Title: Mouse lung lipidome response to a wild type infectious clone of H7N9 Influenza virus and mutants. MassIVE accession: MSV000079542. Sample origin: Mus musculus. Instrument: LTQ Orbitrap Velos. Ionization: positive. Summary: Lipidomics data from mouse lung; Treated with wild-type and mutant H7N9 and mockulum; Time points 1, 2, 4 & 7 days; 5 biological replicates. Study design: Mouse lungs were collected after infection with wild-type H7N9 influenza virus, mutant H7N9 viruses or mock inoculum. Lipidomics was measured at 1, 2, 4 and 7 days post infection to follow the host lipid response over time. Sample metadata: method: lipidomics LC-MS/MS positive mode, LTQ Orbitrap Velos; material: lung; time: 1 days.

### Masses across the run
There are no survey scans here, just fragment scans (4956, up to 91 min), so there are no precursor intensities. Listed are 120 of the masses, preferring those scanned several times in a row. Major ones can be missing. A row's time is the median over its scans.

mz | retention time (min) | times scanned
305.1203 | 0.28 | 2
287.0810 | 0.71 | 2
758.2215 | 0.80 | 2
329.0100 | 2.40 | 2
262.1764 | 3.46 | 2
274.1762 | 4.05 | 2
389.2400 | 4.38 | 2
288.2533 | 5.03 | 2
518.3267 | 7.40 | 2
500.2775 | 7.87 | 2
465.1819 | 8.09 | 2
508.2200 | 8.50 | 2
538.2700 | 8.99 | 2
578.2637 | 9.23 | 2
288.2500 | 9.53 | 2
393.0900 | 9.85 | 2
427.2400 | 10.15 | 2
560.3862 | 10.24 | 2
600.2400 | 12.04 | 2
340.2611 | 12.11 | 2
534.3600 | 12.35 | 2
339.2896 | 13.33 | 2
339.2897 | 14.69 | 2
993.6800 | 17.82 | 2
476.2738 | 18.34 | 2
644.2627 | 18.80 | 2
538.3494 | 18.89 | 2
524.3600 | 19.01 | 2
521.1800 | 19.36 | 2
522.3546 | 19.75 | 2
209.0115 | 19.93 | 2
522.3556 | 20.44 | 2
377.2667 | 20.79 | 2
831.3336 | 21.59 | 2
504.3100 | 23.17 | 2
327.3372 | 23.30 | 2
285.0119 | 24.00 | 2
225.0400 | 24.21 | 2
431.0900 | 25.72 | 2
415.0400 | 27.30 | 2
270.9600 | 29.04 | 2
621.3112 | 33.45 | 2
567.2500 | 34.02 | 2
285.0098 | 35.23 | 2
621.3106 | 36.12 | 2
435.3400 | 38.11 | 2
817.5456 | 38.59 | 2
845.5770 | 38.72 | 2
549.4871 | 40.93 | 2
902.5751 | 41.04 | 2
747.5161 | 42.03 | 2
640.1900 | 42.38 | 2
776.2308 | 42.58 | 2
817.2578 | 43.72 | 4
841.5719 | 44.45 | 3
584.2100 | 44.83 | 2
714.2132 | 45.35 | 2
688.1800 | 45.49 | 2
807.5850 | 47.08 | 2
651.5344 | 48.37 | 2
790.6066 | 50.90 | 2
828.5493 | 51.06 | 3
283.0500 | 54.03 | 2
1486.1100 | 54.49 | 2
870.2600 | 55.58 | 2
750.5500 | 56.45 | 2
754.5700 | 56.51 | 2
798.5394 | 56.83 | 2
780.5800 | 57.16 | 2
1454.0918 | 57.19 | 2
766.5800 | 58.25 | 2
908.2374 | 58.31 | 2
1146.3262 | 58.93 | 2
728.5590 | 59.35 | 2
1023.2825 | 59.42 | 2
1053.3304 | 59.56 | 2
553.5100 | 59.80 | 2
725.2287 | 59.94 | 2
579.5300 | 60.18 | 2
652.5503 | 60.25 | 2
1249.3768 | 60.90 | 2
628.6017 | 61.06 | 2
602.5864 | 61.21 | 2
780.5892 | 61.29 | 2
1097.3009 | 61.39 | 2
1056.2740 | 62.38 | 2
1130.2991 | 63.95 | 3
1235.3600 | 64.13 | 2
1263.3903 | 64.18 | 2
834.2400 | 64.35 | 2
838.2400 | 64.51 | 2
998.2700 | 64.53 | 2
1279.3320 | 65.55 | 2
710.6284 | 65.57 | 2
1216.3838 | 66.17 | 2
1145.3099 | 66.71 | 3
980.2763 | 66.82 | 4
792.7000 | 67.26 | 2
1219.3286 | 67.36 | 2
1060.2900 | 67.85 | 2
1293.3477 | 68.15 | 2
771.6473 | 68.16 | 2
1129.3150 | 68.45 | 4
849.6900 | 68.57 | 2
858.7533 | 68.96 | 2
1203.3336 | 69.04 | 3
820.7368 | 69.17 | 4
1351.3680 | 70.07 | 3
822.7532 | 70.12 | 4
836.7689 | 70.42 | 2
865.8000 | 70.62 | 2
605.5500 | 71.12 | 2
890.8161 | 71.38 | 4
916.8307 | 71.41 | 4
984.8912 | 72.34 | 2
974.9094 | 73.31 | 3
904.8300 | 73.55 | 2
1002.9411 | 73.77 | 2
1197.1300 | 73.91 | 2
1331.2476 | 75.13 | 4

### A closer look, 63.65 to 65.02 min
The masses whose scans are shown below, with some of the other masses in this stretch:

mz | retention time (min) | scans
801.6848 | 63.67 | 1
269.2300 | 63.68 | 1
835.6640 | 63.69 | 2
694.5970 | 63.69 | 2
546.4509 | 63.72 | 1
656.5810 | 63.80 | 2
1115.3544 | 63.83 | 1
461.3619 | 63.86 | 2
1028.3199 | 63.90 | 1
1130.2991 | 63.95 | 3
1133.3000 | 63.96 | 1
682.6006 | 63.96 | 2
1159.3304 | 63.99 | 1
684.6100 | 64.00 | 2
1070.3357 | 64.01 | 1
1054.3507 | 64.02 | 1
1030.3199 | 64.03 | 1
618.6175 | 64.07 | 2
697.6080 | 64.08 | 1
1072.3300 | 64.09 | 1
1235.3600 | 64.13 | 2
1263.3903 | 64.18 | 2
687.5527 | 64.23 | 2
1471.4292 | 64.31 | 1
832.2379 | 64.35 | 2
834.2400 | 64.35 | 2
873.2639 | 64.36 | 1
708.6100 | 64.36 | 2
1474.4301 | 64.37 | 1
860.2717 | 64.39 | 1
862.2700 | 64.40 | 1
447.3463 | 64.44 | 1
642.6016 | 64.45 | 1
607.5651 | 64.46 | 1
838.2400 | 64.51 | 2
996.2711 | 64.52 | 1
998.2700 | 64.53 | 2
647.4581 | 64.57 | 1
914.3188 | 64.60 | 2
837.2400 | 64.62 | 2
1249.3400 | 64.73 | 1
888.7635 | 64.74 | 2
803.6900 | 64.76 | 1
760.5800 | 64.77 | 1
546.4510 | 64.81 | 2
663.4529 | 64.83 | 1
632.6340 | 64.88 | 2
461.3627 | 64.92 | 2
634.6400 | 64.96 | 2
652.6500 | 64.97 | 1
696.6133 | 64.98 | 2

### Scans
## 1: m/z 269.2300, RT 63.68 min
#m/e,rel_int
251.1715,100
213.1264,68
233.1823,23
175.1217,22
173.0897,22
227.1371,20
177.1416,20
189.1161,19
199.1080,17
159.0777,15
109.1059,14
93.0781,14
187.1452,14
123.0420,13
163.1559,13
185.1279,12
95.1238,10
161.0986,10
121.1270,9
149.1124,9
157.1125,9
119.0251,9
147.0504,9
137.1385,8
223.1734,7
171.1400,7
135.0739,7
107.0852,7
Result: Fragments with one fitting formula: 163.1559 C6H19N4O+.

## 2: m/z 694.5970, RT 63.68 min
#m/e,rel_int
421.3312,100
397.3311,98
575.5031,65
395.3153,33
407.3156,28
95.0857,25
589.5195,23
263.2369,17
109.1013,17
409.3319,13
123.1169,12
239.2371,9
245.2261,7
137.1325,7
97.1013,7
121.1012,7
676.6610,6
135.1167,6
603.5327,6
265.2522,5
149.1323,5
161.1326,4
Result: C42H80NO6+; most likely C42H76O6 as [M+NH4]+. No structure assigned. Estimated probability 0.96. Likely class: Glycerolipids.
Assigned peaks:
- 95.0857: C7H11+
- 97.1013: C7H13+
- 109.1013: C8H13+
- 121.1012: C9H13+
- 123.1169: C9H15+
- 135.1167: C10H15+
- 137.1325: C10H17+
- 149.1323: C11H17+
- 161.1326: C12H17+
- 239.2371: C16H31O+
- 245.2261: C18H29+
- 263.2369: C18H31O+
- 265.2522: C18H33O+
- 395.3153: C24H43O4+
- 397.3311: C24H45O4+
- 407.3156: C25H43O4+
- 409.3319: C25H45O4+
- 421.3312: C26H45O4+
- 575.5031: C37H67O4+
- 589.5195: C38H69O4+
- 603.5327: C39H71O4+

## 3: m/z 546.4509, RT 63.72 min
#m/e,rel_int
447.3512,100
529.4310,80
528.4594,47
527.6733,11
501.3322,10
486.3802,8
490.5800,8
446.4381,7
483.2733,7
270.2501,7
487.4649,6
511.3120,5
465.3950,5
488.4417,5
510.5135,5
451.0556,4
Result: Best ion formula, uncertain: C34H60NO4+.

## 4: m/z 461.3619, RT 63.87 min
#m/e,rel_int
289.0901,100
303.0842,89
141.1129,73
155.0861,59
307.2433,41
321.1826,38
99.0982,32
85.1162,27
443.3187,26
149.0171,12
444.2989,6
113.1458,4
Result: The ion is C29H49O4+. This scan alone may not settle the call. Some main peaks are unassigned, so the spectrum may be mixed.

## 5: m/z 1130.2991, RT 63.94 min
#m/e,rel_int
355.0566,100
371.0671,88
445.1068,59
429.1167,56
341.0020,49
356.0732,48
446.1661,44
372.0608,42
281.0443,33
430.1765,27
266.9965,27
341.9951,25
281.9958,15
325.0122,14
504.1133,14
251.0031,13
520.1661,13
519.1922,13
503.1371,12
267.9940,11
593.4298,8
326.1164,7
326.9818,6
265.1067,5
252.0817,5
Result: Reads as siloxane background ion. This scan alone may not settle the call. Estimated probability 0.93.

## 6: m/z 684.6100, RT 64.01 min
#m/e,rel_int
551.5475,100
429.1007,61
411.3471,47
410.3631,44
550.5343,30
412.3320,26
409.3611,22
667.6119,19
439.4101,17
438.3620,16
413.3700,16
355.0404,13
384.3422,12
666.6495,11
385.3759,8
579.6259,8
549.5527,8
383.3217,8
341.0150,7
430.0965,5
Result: The ion is C41H82NO6+. This scan alone may not settle the call.

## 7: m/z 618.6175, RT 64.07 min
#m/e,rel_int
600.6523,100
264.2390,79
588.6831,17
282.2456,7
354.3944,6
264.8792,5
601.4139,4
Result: The ion is C41H80NO2+. This scan alone may not settle the call. Some main peaks are unassigned, so the spectrum may be mixed.

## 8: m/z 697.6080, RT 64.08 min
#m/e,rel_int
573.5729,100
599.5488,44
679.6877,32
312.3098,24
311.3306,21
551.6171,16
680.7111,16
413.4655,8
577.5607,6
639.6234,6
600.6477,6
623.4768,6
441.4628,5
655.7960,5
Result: Reads as inorganic or metal-containing ion. Estimated probability 0.65.

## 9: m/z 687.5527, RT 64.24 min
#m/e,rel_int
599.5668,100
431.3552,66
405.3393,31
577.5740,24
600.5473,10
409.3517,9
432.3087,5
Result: The ion is C41H76NaO6+. This scan alone may not settle the call.

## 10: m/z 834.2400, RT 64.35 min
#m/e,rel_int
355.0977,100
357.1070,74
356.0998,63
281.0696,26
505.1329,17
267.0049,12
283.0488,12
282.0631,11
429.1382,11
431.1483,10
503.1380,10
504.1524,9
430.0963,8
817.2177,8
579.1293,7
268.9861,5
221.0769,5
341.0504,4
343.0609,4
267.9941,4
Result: Reads as siloxane background ion. This scan alone may not settle the call. Estimated probability 0.93.

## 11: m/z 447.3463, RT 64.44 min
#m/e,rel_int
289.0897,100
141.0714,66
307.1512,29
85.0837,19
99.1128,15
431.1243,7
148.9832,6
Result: Best ion formula, uncertain: C28H47O4+. This scan alone may not settle the call. Some main peaks are unassigned, so the spectrum may be mixed.

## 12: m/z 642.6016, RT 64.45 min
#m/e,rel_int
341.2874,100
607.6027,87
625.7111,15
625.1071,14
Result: C39H80NO5+; most likely C39H76O5 as [M+NH4]+. No structure assigned. Some main peaks are unassigned, so the spectrum may be mixed.

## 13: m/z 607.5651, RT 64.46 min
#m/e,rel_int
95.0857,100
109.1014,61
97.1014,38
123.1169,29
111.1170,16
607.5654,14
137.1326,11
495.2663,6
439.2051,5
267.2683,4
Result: The ion is C39H75O4+. Estimated probability 1.00. Likely class: Glycerolipids.
Assigned peaks:
- 95.0857: C7H11+
- 97.1014: C7H13+
- 109.1014: C8H13+
- 111.1170: C8H15+
- 123.1169: C9H15+
- 137.1326: C10H17+
- 267.2683: C18H35O+
- 607.5654: precursor

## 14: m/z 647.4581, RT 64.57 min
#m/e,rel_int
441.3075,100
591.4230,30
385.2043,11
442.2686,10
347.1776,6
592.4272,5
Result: Best ion formula, uncertain: C42H64O3P+. This scan alone may not settle the call.

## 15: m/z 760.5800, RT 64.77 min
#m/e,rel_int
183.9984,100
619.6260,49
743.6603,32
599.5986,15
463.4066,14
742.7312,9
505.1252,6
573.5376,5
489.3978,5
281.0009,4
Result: Best ion formula, uncertain: C42H83NO8P+. This scan alone may not settle the call.

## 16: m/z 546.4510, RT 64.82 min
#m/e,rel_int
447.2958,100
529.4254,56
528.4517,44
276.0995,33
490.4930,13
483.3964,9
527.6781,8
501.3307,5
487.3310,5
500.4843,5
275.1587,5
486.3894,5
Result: Best ion formula, uncertain: C34H60NO4+.

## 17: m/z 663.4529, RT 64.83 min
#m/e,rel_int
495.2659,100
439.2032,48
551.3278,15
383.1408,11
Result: [M+H]+ of C42H63O4P; probably Tris(2,4-di-tert-butylphenyl)phosphate, CC(C)(C)c1ccc(OP(=O)(Oc2ccc(C(C)(C)C)cc2C(C)(C)C)Oc2ccc(C(C)(C)C)cc2C(C)(C)C)c(C(C)(C)C)c1 or a near isomer. Estimated probability 0.83. Likely class: Organic phosphoric acids and derivatives.
Assigned peaks:
- 383.1408: C22H24O4P+
- 439.2032: C26H32O4P+
- 495.2659: C30H40O4P+
- 551.3278: C34H48O4P+
Structure candidates for C42H63O4P [M+H]+, most likely first:
- 43% Tris(2,4-di-tert-butylphenyl)phosphate, CC(C)(C)c1ccc(OP(=O)(Oc2ccc(C(C)(C)C)cc2C(C)(C)C)Oc2ccc(C(C)(C)C)cc2C(C)(C)C)c(C(C)(C)C)c1
- 3% tris(3,5-ditert-butylphenyl) phosphate, CC(C)(C)c1cc(OP(=O)(Oc2cc(C(C)(C)C)cc(C(C)(C)C)c2)Oc2cc(C(C)(C)C)cc(C(C)(C)C)c2)cc(C(C)(C)C)c1
- 54% not listed

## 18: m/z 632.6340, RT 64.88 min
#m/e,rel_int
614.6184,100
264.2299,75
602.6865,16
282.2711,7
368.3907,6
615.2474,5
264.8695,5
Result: The ion is C42H82NO2+. This scan alone may not settle the call.

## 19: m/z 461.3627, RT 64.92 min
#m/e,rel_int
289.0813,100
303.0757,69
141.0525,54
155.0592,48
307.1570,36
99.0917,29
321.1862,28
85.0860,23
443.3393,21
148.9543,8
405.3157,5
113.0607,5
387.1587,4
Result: The ion is C29H49O4+. This scan alone may not settle the call. Some main peaks are unassigned, so the spectrum may be mixed.

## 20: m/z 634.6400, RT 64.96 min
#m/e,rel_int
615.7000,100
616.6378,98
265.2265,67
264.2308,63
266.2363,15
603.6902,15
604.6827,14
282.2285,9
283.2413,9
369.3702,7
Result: Best ion formula, uncertain: C42H82NO2+. The selected precursor is its M+2 isotope peak.

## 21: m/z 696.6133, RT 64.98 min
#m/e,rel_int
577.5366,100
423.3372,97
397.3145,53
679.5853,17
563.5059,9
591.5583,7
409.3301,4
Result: The ion is C42H82NO6+. This scan alone may not settle the call.

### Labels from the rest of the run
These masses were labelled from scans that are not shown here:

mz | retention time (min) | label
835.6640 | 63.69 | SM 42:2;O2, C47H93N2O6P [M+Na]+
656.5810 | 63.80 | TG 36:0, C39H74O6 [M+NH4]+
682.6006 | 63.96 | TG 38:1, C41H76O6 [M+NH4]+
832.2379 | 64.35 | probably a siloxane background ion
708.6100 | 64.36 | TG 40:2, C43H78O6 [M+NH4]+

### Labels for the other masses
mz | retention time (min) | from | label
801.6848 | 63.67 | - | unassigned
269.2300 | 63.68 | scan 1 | unassigned
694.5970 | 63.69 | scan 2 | probably C42H76O6 [M+NH4]+
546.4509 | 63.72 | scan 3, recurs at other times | tentatively C34H60NO4+ (perhaps background, or a peak's tail)
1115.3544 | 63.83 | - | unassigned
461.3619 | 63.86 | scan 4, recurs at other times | probably C29H49O4+ (the spectrum may be mixed) (perhaps background, or a peak's tail)
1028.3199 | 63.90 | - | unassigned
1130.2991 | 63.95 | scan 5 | probably a siloxane background ion
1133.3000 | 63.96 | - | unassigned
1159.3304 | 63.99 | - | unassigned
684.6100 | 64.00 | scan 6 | probably C41H82NO6+
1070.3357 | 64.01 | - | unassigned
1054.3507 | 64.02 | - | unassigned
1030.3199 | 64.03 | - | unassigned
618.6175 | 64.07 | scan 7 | probably C41H80NO2+ (the spectrum may be mixed)
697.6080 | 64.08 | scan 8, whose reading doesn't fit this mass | unassigned
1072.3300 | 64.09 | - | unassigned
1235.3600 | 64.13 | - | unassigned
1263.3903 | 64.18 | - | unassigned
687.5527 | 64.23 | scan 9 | probably C41H76NaO6+
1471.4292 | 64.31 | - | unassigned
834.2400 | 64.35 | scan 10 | probably a siloxane background ion
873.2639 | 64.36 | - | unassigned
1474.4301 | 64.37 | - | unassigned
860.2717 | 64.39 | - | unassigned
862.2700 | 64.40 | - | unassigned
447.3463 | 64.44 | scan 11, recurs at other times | tentatively C28H47O4+ (the spectrum may be mixed) (perhaps background, or a peak's tail)
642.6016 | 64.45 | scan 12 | probably C39H76O5 [M+NH4]+ (the spectrum may be mixed)
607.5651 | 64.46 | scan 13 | C39H75O4+
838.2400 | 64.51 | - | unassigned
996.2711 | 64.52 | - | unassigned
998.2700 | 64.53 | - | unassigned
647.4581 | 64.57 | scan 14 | tentatively C42H64O3P+
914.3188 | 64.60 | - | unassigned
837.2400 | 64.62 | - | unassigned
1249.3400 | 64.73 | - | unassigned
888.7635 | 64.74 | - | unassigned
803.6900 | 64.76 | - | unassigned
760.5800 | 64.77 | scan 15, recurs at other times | tentatively C42H83NO8P+ (perhaps background, or a peak's tail)
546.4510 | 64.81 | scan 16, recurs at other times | tentatively C34H60NO4+ (perhaps background, or a peak's tail)
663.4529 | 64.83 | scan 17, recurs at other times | likely Tris(2,4-di-tert-butylphenyl)phosphate or an isomer, C42H63O4P [M+H]+, usually a lab contaminant (perhaps background, or a peak's tail)
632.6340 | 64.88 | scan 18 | probably C42H82NO2+
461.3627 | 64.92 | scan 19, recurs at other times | probably C29H49O4+ (the spectrum may be mixed) (perhaps background, or a peak's tail)
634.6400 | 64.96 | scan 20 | perhaps an isotope peak of C42H82NO2+
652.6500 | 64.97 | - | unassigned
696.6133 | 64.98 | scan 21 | probably C42H82NO6+